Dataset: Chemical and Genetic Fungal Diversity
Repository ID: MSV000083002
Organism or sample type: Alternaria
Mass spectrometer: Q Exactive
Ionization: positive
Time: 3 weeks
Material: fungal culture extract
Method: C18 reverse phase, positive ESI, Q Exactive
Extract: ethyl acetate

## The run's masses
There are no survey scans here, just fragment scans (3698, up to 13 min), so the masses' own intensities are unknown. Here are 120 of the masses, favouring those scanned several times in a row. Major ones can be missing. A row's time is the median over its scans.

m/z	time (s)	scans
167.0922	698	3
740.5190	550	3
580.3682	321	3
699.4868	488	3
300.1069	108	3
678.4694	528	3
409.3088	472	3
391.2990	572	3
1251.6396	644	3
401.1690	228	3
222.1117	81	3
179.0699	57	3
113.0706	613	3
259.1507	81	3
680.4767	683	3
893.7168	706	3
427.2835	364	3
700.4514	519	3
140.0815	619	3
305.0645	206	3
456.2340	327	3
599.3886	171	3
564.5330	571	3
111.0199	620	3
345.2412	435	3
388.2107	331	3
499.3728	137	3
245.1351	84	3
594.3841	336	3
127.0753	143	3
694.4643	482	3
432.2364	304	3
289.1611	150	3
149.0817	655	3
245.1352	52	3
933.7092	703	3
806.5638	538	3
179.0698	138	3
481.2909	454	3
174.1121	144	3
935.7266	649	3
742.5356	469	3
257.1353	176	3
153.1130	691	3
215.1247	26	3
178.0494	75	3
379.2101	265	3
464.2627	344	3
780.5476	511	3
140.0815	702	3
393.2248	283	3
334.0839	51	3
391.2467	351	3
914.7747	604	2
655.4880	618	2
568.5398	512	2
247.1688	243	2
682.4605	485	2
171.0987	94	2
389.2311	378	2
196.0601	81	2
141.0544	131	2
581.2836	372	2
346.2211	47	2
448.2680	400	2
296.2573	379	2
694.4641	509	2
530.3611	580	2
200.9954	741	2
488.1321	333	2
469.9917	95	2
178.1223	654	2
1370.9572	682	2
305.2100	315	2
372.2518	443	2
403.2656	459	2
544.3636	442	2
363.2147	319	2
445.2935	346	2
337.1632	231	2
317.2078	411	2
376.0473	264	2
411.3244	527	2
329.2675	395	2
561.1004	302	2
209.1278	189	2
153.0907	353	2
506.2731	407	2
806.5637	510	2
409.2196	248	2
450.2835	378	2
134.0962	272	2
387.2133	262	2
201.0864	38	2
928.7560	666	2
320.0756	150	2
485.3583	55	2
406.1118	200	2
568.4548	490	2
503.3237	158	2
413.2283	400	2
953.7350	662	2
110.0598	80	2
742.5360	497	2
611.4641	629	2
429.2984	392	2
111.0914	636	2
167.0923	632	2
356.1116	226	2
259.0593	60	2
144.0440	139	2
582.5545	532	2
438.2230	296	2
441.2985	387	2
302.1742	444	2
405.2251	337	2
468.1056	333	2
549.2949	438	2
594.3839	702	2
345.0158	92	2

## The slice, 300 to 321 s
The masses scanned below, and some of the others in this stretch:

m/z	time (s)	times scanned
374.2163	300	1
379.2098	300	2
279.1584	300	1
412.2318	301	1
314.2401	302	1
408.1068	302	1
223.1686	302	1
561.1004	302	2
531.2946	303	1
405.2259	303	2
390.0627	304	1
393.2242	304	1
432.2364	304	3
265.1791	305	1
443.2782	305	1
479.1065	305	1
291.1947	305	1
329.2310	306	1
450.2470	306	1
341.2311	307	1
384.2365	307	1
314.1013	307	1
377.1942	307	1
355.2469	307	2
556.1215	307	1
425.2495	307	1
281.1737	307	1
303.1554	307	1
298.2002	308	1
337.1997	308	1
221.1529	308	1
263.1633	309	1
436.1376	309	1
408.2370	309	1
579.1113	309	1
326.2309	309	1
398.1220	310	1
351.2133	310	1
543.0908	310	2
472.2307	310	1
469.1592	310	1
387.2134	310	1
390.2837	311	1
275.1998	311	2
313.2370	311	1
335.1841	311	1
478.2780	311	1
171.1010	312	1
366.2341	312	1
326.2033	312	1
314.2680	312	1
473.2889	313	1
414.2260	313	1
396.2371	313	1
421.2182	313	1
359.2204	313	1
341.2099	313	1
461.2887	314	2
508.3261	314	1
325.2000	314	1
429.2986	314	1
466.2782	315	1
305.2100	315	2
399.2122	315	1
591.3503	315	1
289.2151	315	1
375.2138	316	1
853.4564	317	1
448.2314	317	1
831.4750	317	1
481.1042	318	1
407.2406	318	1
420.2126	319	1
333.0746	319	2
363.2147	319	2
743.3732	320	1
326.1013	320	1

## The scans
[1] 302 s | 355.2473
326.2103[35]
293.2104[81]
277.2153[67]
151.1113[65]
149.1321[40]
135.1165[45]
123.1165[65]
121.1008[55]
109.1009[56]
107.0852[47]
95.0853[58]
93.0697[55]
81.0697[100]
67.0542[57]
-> Ion formula probably C20H35O5+. A better scan would help confirm this.
Peak assignments: 293.2104 = C18H29O3+ (C2H6O2 lost) | 277.2153 = C18H29O2+ (C2H6O3 lost) | 151.1113 = C10H15O+ | 149.1321 = C11H17+ | 135.1165 = C10H15+ | 123.1165 = C9H15+ | 109.1009 = C8H13+ | 107.0852 = C8H11+ | 95.0853 = C7H11+ | 93.0697 = C7H9+ | 81.0697 = C6H9+ | 67.0542 = C5H7+

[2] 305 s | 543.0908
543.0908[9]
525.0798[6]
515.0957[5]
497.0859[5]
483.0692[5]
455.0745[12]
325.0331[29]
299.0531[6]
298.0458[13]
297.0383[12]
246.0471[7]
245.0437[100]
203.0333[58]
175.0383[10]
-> Ion C29H19O11+, likely [M+H]+ of C29H18O11; structure open.
Peak assignments: 543.0908 = C29H19O11+ (precursor) | 525.0798 = C29H17O10+ (H2O lost) | 515.0957 = C28H19O10+ (CO lost) | 497.0859 = C28H17O9+ (CH2O2 lost) | 483.0692 = C27H15O9+ (C2H4O2 lost) | 455.0745 = C26H15O8+ (C3H4O3 lost) | 325.0331 = C17H9O7+ | 299.0531 = C16H11O6+ | 298.0458 = C16H10O6+• | 297.0383 = C16H9O6+ | 245.0437 = C13H9O5+ | 203.0333 = C11H7O4+ | 175.0383 = C10H7O3+

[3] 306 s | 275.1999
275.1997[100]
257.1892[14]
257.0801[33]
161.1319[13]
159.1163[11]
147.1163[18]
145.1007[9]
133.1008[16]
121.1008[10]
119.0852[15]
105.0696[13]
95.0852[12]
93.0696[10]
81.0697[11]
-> The ion is C18H27O2+.
Peak assignments: 275.1997 = C18H27O2+ (precursor) | 257.1892 = C18H25O+ (H2O lost) | 161.1319 = C12H17+ | 159.1163 = C12H15+ | 147.1163 = C11H15+ | 145.1007 = C11H13+ | 133.1008 = C10H13+ | 119.0852 = C9H11+ | 105.0696 = C8H9+ | 95.0852 = C7H11+ | 93.0696 = C7H9+ | 81.0697 = C6H9+

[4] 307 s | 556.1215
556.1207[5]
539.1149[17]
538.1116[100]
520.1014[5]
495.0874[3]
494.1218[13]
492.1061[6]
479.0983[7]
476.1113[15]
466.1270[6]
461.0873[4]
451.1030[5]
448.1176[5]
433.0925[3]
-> Ion C30H22NO10+, likely [M+H]+ of C30H21NO10; structure open.
Peak assignments: 556.1207 = C30H22NO10+ (precursor) | 538.1116 = C30H20NO9+ (H2O lost) | 520.1014 = C30H18NO8+ (2 H2O lost) | 494.1218 = C29H20NO7+ (CH2O3 lost) | 492.1061 = C29H18NO7+ (CH2O2 + H2O lost) | 476.1113 = C29H18NO6+ (CH4O4 lost) | 466.1270 = C28H20NO6+ (C2H2O4 lost) | 448.1176 = C28H18NO5+

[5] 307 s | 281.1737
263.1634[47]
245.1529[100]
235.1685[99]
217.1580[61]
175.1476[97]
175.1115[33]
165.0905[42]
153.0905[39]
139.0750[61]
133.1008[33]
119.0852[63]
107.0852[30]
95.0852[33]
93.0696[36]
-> The ion is C16H25O4+.
Peak assignments: 263.1634 = C16H23O3+ (H2O lost) | 245.1529 = C16H21O2+ (2 H2O lost) | 235.1685 = C15H23O2+ (CH2O2 lost) | 217.1580 = C15H21O+ (CH2O2 + H2O lost) | 175.1476 = C13H19+ | 175.1115 = C12H15O+ | 165.0905 = C10H13O2+ | 153.0905 = C9H13O2+ | 139.0750 = C8H11O2+ | 133.1008 = C10H13+ | 119.0852 = C9H11+ | 107.0852 = C8H11+ | 95.0852 = C7H11+ | 93.0696 = C7H9+

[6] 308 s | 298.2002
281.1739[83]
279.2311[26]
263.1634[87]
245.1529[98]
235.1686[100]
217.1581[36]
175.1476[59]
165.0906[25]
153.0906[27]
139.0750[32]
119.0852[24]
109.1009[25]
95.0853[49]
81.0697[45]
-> Ion C16H28NO4+, likely [M+NH4]+ of C16H24O4; structure open.
Peak assignments: 281.1739 = C16H25O4+ (NH3 lost) | 263.1634 = C16H23O3+ (H2O + NH3 lost) | 245.1529 = C16H21O2+ (2 H2O + NH3 lost) | 235.1686 = C15H23O2+ (CH5NO2 lost) | 217.1581 = C15H21O+ | 175.1476 = C13H19+ | 165.0906 = C10H13O2+ | 153.0906 = C9H13O2+ | 139.0750 = C8H11O2+ | 119.0852 = C9H11+ | 109.1009 = C8H13+ | 95.0853 = C7H11+ | 81.0697 = C6H9+

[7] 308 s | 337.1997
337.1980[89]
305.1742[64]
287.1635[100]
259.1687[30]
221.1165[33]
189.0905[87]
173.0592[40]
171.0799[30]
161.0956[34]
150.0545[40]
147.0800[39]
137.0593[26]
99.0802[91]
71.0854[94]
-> The ion is C19H29O5+.
Peak assignments: 337.1980 = C19H29O5+ (precursor) | 305.1742 = C18H25O4+ (CH4O lost) | 287.1635 = C18H23O3+ | 259.1687 = C17H23O2+ (C2H6O3 lost) | 221.1165 = C13H17O3+ | 189.0905 = C12H13O2+ | 173.0592 = C11H9O2+ | 171.0799 = C12H11O+ | 161.0956 = C11H13O+ | 147.0800 = C10H11O+ | 137.0593 = C8H9O2+ | 99.0802 = C6H11O+ | 71.0854 = C5H11+

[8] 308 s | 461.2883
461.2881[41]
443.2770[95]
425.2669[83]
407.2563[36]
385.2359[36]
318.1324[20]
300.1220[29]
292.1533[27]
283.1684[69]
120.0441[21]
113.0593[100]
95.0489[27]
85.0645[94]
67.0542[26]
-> The ion is C27H41O6+.
Peak assignments: 461.2881 = C27H41O6+ (precursor) | 443.2770 = C27H39O5+ (H2O lost) | 425.2669 = C27H37O4+ (2 H2O lost) | 407.2563 = C27H35O3+ (3 H2O lost) | 385.2359 = C24H33O4+ (C3H8O2 lost) | 283.1684 = C19H23O2+ | 113.0593 = C6H9O2+ | 95.0489 = C6H7O+ | 85.0645 = C5H9O+ | 67.0542 = C5H7+

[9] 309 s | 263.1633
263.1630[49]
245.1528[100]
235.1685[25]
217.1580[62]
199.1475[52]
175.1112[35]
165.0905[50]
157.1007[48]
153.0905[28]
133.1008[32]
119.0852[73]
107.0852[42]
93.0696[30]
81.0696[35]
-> Appears at about the same time as scan 6, and the two masses fit one molecule, C16H24O4, as [M+NH4]+ there and [M+H-H2O]+ here. So this ion is probably C16H23O3+.
Peak assignments: 263.1630 = C16H23O3+ (precursor) | 245.1528 = C16H21O2+ (H2O lost) | 235.1685 = C15H23O2+ (CO lost) | 217.1580 = C15H21O+ (CH2O2 lost) | 199.1475 = C15H19+ (CH2O2 + H2O lost) | 175.1112 = C12H15O+ (C4H8O2 lost) | 165.0905 = C10H13O2+ (C6H10O lost) | 157.1007 = C12H13+ | 153.0905 = C9H13O2+ | 133.1008 = C10H13+ | 119.0852 = C9H11+ | 107.0852 = C8H11+ | 93.0696 = C7H9+ | 81.0696 = C6H9+

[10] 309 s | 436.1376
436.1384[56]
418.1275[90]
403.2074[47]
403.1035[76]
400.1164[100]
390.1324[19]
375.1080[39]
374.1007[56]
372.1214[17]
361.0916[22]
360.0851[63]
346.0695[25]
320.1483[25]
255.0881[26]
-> The ion is C24H22NO7+.
Peak assignments: 436.1384 = C24H22NO7+ (precursor) | 418.1275 = C24H20NO6+ (H2O lost) | 403.1035 = C23H17NO6+• | 400.1164 = C24H18NO5+ (2 H2O lost) | 390.1324 = C23H20NO5+ (CH2O2 lost) | 375.1080 = C22H17NO5+• | 374.1007 = C22H16NO5+ (C2H6O2 lost) | 372.1214 = C23H18NO4+ (CH2O2 + H2O lost) | 360.0851 = C21H14NO5+ (C3H8O2 lost) | 346.0695 = C20H12NO5+ (C4H10O2 lost) | 255.0881 = C15H13NO3+•

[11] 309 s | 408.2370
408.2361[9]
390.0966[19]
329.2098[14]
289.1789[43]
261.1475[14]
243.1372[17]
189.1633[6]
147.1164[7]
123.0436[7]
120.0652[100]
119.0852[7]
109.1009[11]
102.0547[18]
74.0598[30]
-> Ion C22H34NO6+, likely [M+H]+ of C22H33NO6; structure open.
Peak assignments: 408.2361 = C22H34NO6+ (precursor) | 329.2098 = C21H29O3+ (CH5NO3 lost) | 289.1789 = C18H25O3+ | 261.1475 = C16H21O3+ | 243.1372 = C16H19O2+ | 189.1633 = C14H21+ | 147.1164 = C11H15+ | 123.0436 = C7H7O2+ | 120.0652 = C4H10NO3+ | 119.0852 = C9H11+ | 109.1009 = C8H13+ | 102.0547 = C4H8NO2+ | 74.0598 = C3H8NO+

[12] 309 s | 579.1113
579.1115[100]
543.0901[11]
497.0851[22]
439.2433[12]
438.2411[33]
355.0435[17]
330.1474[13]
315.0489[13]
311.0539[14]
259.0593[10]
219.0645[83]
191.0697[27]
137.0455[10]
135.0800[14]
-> Ion C29H23O13+, likely [M+H]+ of C29H22O13; structure open.
Peak assignments: 579.1115 = C29H23O13+ (precursor) | 543.0901 = C29H19O11+ (2 H2O lost) | 497.0851 = C28H17O9+ | 355.0435 = C18H11O8+ | 315.0489 = C16H11O7+ | 311.0539 = C17H11O6+ | 259.0593 = C14H11O5+ | 219.0645 = C12H11O4+ | 191.0697 = C11H11O3+ | 135.0800 = C9H11O+

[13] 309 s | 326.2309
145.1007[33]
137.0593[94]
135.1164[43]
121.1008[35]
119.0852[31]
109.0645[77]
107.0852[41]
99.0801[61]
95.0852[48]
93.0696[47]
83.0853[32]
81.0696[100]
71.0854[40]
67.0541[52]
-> Ion C18H32NO4+, likely [M+NH4]+ of C18H28O4; structure open.
Peak assignments: 145.1007 = C11H13+ | 137.0593 = C8H9O2+ | 135.1164 = C10H15+ | 119.0852 = C9H11+ | 109.0645 = C7H9O+ | 107.0852 = C8H11+ | 99.0801 = C6H11O+ | 95.0852 = C7H11+ | 93.0696 = C7H9+ | 83.0853 = C6H11+ | 81.0696 = C6H9+ | 71.0854 = C5H11+ | 67.0541 = C5H7+

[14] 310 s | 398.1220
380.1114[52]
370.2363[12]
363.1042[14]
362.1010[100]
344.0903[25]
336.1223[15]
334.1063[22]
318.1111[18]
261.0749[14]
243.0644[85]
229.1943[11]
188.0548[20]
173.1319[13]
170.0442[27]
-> Ion C21H20NO7+, likely [M+H]+ of C21H19NO7; structure open.
Peak assignments: 380.1114 = C21H18NO6+ (H2O lost) | 362.1010 = C21H16NO5+ (2 H2O lost) | 344.0903 = C21H14NO4+ (3 H2O lost) | 336.1223 = C20H18NO4+ (CH2O3 lost) | 334.1063 = C20H16NO4+ (CH2O2 + H2O lost) | 318.1111 = C20H16NO3+ (CH4O4 lost) | 261.0749 = C14H13O5+ | 243.0644 = C14H11O4+ | 188.0548 = C7H10NO5+ | 170.0442 = C7H8NO4+

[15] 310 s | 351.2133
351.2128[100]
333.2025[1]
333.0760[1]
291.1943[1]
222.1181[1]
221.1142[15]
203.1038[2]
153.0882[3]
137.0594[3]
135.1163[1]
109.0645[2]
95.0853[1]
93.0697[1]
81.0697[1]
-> Ion C18H32NaO5+, likely [M+Na]+ of C18H32O5; structure open.
Peak assignments: 351.2128 = C18H32NaO5+ (precursor) | 333.2025 = C18H30NaO4+ (H2O lost) | 291.1943 = C18H27O3+ | 221.1142 = C11H18NaO3+ | 203.1038 = C11H16NaO2+ | 153.0882 = C7H14NaO2+ | 137.0594 = C8H9O2+ | 135.1163 = C10H15+ | 109.0645 = C7H9O+ | 95.0853 = C7H11+ | 93.0697 = C7H9+ | 81.0697 = C6H9+

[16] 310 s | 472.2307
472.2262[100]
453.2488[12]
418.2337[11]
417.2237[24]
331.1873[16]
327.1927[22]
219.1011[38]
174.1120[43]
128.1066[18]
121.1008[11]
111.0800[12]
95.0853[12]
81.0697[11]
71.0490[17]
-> Fragments with one fitting formula: 174.1120 C8H16NO3+, 128.1066 C7H14NO+, 111.0800 C7H11O+, 95.0853 C7H11+, 81.0697 C6H9+, 71.0490 C4H7O+.

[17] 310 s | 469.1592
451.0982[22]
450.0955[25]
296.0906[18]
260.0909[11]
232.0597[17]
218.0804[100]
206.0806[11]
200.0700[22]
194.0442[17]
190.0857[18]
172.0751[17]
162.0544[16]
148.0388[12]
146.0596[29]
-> Ion C24H25N2O8+, likely [M+H]+ of C24H24N2O8; structure open.
Peak assignments: 296.0906 = C17H14NO4+ | 260.0909 = C14H14NO4+ | 232.0597 = C12H10NO4+ | 218.0804 = C12H12NO3+ | 206.0806 = C11H12NO3+ | 200.0700 = C12H10NO2+ | 194.0442 = C9H8NO4+ | 190.0857 = C11H12NO2+ | 172.0751 = C11H10NO+ | 162.0544 = C9H8NO2+ | 148.0388 = C8H6NO2+ | 146.0596 = C9H8NO+

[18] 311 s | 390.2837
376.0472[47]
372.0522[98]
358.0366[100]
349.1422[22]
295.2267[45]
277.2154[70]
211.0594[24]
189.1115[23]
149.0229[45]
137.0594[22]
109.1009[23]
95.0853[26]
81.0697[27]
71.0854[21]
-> Ion C20H40NO6+, likely [M+NH4]+ of C20H36O6; structure open. A better scan would help confirm this.
Peak assignments: 295.2267 = C18H31O3+ | 277.2154 = C18H29O2+ | 189.1115 = C9H17O4+ | 149.0229 = C8H5O3+ | 137.0594 = C8H9O2+ | 109.1009 = C8H13+ | 95.0853 = C7H11+ | 81.0697 = C6H9+ | 71.0854 = C5H11+

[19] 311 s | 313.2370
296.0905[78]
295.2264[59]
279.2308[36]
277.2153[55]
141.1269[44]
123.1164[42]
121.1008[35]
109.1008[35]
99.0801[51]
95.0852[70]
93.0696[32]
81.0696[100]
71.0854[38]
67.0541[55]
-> Ion C18H33O4+, likely [M+H]+ of C18H32O4; structure open.
Peak assignments: 295.2264 = C18H31O3+ (H2O lost) | 277.2153 = C18H29O2+ (2 H2O lost) | 141.1269 = C9H17O+ | 123.1164 = C9H15+ | 109.1008 = C8H13+ | 99.0801 = C6H11O+ | 95.0852 = C7H11+ | 93.0696 = C7H9+ | 81.0696 = C6H9+ | 71.0854 = C5H11+ | 67.0541 = C5H7+

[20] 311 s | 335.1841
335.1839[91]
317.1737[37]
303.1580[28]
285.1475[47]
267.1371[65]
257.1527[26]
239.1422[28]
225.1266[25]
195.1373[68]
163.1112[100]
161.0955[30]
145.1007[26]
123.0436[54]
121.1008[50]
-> The ion is C19H27O5+.
Peak assignments: 335.1839 = C19H27O5+ (precursor) | 317.1737 = C19H25O4+ (H2O lost) | 303.1580 = C18H23O4+ (CH4O lost) | 285.1475 = C18H21O3+ | 267.1371 = C18H19O2+ | 257.1527 = C17H21O2+ (C2H6O3 lost) | 239.1422 = C17H19O+ | 225.1266 = C16H17O+ | 195.1373 = C12H19O2+ | 163.1112 = C11H15O+ | 161.0955 = C11H13O+ | 145.1007 = C11H13+ | 123.0436 = C7H7O2+

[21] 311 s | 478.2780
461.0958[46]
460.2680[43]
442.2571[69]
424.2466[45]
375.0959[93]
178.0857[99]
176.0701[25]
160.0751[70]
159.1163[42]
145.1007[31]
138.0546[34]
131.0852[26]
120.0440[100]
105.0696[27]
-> Ion C26H40NO7+, likely [M+H]+ of C26H39NO7; structure open.
Peak assignments: 460.2680 = C26H38NO6+ (H2O lost) | 442.2571 = C26H36NO5+ (2 H2O lost) | 424.2466 = C26H34NO4+ (3 H2O lost) | 178.0857 = C10H12NO2+ | 176.0701 = C10H10NO2+ | 160.0751 = C10H10NO+ | 159.1163 = C12H15+ | 145.1007 = C11H13+ | 138.0546 = C7H8NO2+ | 131.0852 = C10H11+ | 120.0440 = C7H6NO+ | 105.0696 = C8H9+

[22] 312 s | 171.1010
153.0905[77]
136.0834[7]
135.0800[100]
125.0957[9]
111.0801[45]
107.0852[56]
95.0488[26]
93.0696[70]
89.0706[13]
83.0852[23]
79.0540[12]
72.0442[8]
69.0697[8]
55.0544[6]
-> Ion C9H15O3+, likely [M+H]+ of C9H14O3; structure open.
Structure candidates for C9H14O3 [M+H]+, most likely first: 5-(4-oxopentyl)oxolan-2-one, CC(=O)CCCC1CCC(=O)O1: 0.22 | 6-(3-oxobutyl)oxan-2-one, CC(=O)CCC1CCCC(=O)O1: 0.08 | something else: 0.70
Peak assignments: 153.0905 = C9H13O2+ (H2O lost) | 135.0800 = C9H11O+ (2 H2O lost) | 125.0957 = C8H13O+ (CH2O2 lost) | 111.0801 = C7H11O+ (C2H4O2 lost) | 107.0852 = C8H11+ (CH2O2 + H2O lost) | 95.0488 = C6H7O+ (C3H8O2 lost) | 93.0696 = C7H9+ (C2H6O3 lost) | 83.0852 = C6H11+ (C3H4O3 lost) | 79.0540 = C6H7+ (C3H8O3 lost) | 69.0697 = C5H9+ | 55.0544 = C4H7+

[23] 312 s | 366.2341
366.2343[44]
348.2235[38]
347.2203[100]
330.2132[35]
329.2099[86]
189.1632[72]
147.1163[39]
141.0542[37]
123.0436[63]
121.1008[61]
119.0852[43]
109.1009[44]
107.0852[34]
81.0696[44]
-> Ion formula probably C21H33O5+. What was isolated is the M+1 isotope of that ion.

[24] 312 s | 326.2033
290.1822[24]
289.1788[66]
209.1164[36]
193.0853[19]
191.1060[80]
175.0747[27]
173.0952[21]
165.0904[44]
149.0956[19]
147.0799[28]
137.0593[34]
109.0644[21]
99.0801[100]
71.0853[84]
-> Ion formula probably C18H29O5+. What was isolated is the M+1 isotope of that ion.

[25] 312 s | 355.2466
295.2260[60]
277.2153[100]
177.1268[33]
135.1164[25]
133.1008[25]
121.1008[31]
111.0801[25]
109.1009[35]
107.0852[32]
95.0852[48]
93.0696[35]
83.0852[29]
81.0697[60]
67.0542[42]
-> The ion is C20H35O5+.
Peak assignments: 295.2260 = C18H31O3+ (C2H4O2 lost) | 277.2153 = C18H29O2+ (C2H6O3 lost) | 177.1268 = C12H17O+ | 135.1164 = C10H15+ | 133.1008 = C10H13+ | 111.0801 = C7H11O+ | 109.1009 = C8H13+ | 107.0852 = C8H11+ | 95.0852 = C7H11+ | 93.0696 = C7H9+ | 83.0852 = C6H11+ | 81.0697 = C6H9+ | 67.0542 = C5H7+

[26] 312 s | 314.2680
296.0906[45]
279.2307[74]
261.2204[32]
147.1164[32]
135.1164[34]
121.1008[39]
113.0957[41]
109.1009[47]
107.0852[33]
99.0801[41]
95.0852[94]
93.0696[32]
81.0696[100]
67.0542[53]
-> The ion is C18H36NO3+.
Peak assignments: 279.2307 = C18H31O2+ (H2O + NH3 lost) | 261.2204 = C18H29O+ (2 H2O + NH3 lost) | 147.1164 = C11H15+ | 135.1164 = C10H15+ | 113.0957 = C7H13O+ | 109.1009 = C8H13+ | 107.0852 = C8H11+ | 99.0801 = C6H11O+ | 95.0852 = C7H11+ | 93.0696 = C7H9+ | 81.0696 = C6H9+ | 67.0542 = C5H7+

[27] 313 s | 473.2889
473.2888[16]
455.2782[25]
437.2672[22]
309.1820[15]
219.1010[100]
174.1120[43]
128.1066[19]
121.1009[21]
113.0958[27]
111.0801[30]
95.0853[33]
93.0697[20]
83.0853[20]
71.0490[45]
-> The ion is C28H41O6+.
Structure candidates for C28H40O6 [M+H]+, most likely first: Cochlioquinone b, CCC(C)C(=O)C(C)C1=CC(=O)C2=C(OC3(C)CCC4OC(C(C)(C)O)CCC4(C)C3C2)C1=O: 0.18 | something else: 0.82
Peak assignments: 473.2888 = C28H41O6+ (precursor) | 455.2782 = C28H39O5+ (H2O lost) | 437.2672 = C28H37O4+ (2 H2O lost) | 219.1010 = C13H15O3+ | 113.0958 = C7H13O+ | 111.0801 = C7H11O+ | 95.0853 = C7H11+ | 93.0697 = C7H9+ | 83.0853 = C6H11+ | 71.0490 = C4H7O+

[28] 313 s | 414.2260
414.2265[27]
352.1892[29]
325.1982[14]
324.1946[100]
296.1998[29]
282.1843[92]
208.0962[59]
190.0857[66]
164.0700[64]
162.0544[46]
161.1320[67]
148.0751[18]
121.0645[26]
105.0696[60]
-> The ion is C24H32NO5+.
Peak assignments: 414.2265 = C24H32NO5+ (precursor) | 352.1892 = C22H26NO3+ (C2H6O2 lost) | 324.1946 = C21H26NO2+ (C3H6O3 lost) | 296.1998 = C20H26NO+ | 282.1843 = C19H24NO+ | 208.0962 = C11H14NO3+ | 190.0857 = C11H12NO2+ | 164.0700 = C9H10NO2+ | 162.0544 = C9H8NO2+ | 161.1320 = C12H17+ | 148.0751 = C9H10NO+ | 121.0645 = C8H9O+ | 105.0696 = C8H9+

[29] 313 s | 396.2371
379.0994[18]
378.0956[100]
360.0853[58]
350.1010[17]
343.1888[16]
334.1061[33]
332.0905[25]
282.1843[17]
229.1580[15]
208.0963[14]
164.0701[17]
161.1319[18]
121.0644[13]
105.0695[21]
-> The ion is C21H34NO6+. A better scan would help confirm this. Some main peaks are unassigned, so the spectrum may be mixed.

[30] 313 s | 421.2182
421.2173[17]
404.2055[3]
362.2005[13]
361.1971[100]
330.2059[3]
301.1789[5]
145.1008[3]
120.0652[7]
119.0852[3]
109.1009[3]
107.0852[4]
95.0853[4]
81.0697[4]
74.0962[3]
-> Ion C21H34NaO7+, likely [M+Na]+ of C21H34O7; structure open.
Peak assignments: 421.2173 = C21H34NaO7+ (precursor) | 361.1971 = C19H30NaO5+ (C2H4O2 lost) | 301.1789 = C19H25O3+

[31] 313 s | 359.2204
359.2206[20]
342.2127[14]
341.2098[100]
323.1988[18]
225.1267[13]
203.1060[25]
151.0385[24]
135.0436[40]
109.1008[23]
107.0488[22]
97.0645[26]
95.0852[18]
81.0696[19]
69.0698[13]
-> The ion is C22H31O4+.
Peak assignments: 359.2206 = C22H31O4+ (precursor) | 341.2098 = C22H29O3+ (H2O lost) | 323.1988 = C22H27O2+ (2 H2O lost) | 225.1267 = C16H17O+ | 203.1060 = C13H15O2+ | 151.0385 = C8H7O3+ | 135.0436 = C8H7O2+ | 109.1008 = C8H13+ | 107.0488 = C7H7O+ | 97.0645 = C6H9O+ | 95.0852 = C7H11+ | 81.0696 = C6H9+ | 69.0698 = C5H9+

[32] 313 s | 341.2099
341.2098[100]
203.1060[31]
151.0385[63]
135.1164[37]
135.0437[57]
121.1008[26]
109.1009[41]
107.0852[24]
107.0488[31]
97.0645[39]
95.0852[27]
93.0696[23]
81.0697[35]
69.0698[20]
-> The ion is C22H29O3+.
Peak assignments: 341.2098 = C22H29O3+ (precursor) | 203.1060 = C13H15O2+ | 151.0385 = C8H7O3+ | 135.1164 = C10H15+ | 135.0437 = C8H7O2+ | 109.1009 = C8H13+ | 107.0852 = C8H11+ | 107.0488 = C7H7O+ | 97.0645 = C6H9O+ | 95.0852 = C7H11+ | 93.0696 = C7H9+ | 81.0697 = C6H9+ | 69.0698 = C5H9+

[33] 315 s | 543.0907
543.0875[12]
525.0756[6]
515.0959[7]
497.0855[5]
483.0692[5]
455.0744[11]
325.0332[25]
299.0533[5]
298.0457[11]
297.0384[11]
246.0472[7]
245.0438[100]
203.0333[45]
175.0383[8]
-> Ion C29H19O11+, likely [M+H]+ of C29H18O11; structure open.
Peak assignments: 543.0875 = C29H19O11+ (precursor) | 515.0959 = C28H19O10+ (CO lost) | 497.0855 = C28H17O9+ (CH2O2 lost) | 483.0692 = C27H15O9+ (C2H4O2 lost) | 455.0744 = C26H15O8+ (C3H4O3 lost) | 325.0332 = C17H9O7+ | 299.0533 = C16H11O6+ | 298.0457 = C16H10O6+• | 297.0384 = C16H9O6+ | 245.0438 = C13H9O5+ | 203.0333 = C11H7O4+ | 175.0383 = C10H7O3+

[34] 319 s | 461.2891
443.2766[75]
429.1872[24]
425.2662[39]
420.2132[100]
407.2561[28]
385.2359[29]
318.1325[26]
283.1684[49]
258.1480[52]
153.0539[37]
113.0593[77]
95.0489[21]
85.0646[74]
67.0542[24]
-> Ion formula probably C27H41O6+.
Peak assignments: 443.2766 = C27H39O5+ (H2O lost) | 425.2662 = C27H37O4+ (2 H2O lost) | 407.2561 = C27H35O3+ (3 H2O lost) | 385.2359 = C24H33O4+ (C3H8O2 lost) | 283.1684 = C19H23O2+ | 153.0539 = C8H9O3+ | 113.0593 = C6H9O2+ | 95.0489 = C6H7O+ | 85.0646 = C5H9O+ | 67.0542 = C5H7+

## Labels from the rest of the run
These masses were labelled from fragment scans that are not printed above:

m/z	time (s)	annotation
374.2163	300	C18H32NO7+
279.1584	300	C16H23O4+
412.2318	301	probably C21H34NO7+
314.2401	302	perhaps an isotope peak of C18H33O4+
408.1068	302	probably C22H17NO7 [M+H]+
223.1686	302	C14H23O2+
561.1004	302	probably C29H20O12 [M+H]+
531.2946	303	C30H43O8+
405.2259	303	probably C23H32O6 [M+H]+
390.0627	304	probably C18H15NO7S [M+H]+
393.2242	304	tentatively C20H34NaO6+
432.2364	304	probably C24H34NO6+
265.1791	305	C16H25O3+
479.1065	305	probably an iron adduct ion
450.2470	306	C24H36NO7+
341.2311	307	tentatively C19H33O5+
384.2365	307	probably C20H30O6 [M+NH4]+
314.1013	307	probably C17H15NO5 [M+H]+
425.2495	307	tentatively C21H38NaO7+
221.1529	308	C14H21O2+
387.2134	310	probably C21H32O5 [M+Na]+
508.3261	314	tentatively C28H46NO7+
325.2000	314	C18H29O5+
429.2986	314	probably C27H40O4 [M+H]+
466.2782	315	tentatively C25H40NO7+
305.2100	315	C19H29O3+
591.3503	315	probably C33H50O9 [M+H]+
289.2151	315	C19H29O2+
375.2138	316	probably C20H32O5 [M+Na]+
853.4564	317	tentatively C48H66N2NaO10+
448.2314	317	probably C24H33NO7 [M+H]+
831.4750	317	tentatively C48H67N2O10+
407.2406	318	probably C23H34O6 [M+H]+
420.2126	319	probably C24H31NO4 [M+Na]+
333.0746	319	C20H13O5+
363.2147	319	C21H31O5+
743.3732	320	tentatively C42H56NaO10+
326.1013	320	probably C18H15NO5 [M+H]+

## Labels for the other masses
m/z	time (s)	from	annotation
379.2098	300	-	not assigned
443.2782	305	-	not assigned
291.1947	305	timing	probably [M+H-H2O]+ of the molecule that gives 326.2309 (C18H28O4)
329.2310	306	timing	probably [M+H]+ of the molecule that gives 351.2133 (C18H32O5)
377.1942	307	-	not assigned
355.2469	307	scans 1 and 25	tentatively C20H35O5+
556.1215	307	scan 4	probably C30H21NO10 [M+H]+
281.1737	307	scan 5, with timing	probably [M+H]+ of the molecule that gives 298.2002 (C16H24O4)
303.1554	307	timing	probably [M+Na]+ of the molecule that gives 298.2002 (C16H24O4)
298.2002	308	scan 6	probably C16H24O4 [M+NH4]+
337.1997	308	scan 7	C19H29O5+
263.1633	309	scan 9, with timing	probably [M+H-H2O]+ of the molecule that gives 298.2002 (C16H24O4)
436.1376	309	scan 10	C24H22NO7+
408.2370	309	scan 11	probably C22H33NO6 [M+H]+
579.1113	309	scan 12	probably C29H22O13 [M+H]+
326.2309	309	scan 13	probably C18H28O4 [M+NH4]+
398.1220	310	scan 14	probably C21H19NO7 [M+H]+
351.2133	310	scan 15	probably C18H32O5 [M+Na]+
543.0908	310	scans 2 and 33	probably C29H18O11 [M+H]+
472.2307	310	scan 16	not assigned
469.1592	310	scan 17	probably C24H24N2O8 [M+H]+
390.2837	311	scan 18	probably C20H36O6 [M+NH4]+
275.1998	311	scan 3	C18H27O2+
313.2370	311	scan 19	probably C18H32O4 [M+H]+
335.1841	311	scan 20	C19H27O5+
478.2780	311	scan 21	probably C26H39NO7 [M+H]+
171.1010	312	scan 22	probably C9H14O3 [M+H]+
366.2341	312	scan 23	perhaps an isotope peak of C21H33O5+
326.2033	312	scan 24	perhaps an isotope peak of C18H29O5+
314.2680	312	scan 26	C18H36NO3+
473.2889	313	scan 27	C28H41O6+
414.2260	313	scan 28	C24H32NO5+
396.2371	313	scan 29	probably C21H34NO6+ (the spectrum may be mixed)
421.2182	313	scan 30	probably C21H34O7 [M+Na]+
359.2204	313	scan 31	C22H31O4+
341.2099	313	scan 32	C22H29O3+
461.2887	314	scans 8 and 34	C27H41O6+
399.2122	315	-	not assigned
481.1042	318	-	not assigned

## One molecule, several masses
- At 308 s, 4 masses probably come from one molecule, C16H24O4: 298.2002 [M+NH4]+, 281.1737 [M+H]+, 303.1554 [M+Na]+ and 263.1633 [M+H-H2O]+.
- At 309 s, 2 masses probably come from one molecule, C18H28O4: 326.2309 [M+NH4]+ and 291.1947 [M+H-H2O]+.
- At 310 s, 2 masses probably come from one molecule, C18H32O5: 351.2133 [M+Na]+ and 329.2310 [M+H]+.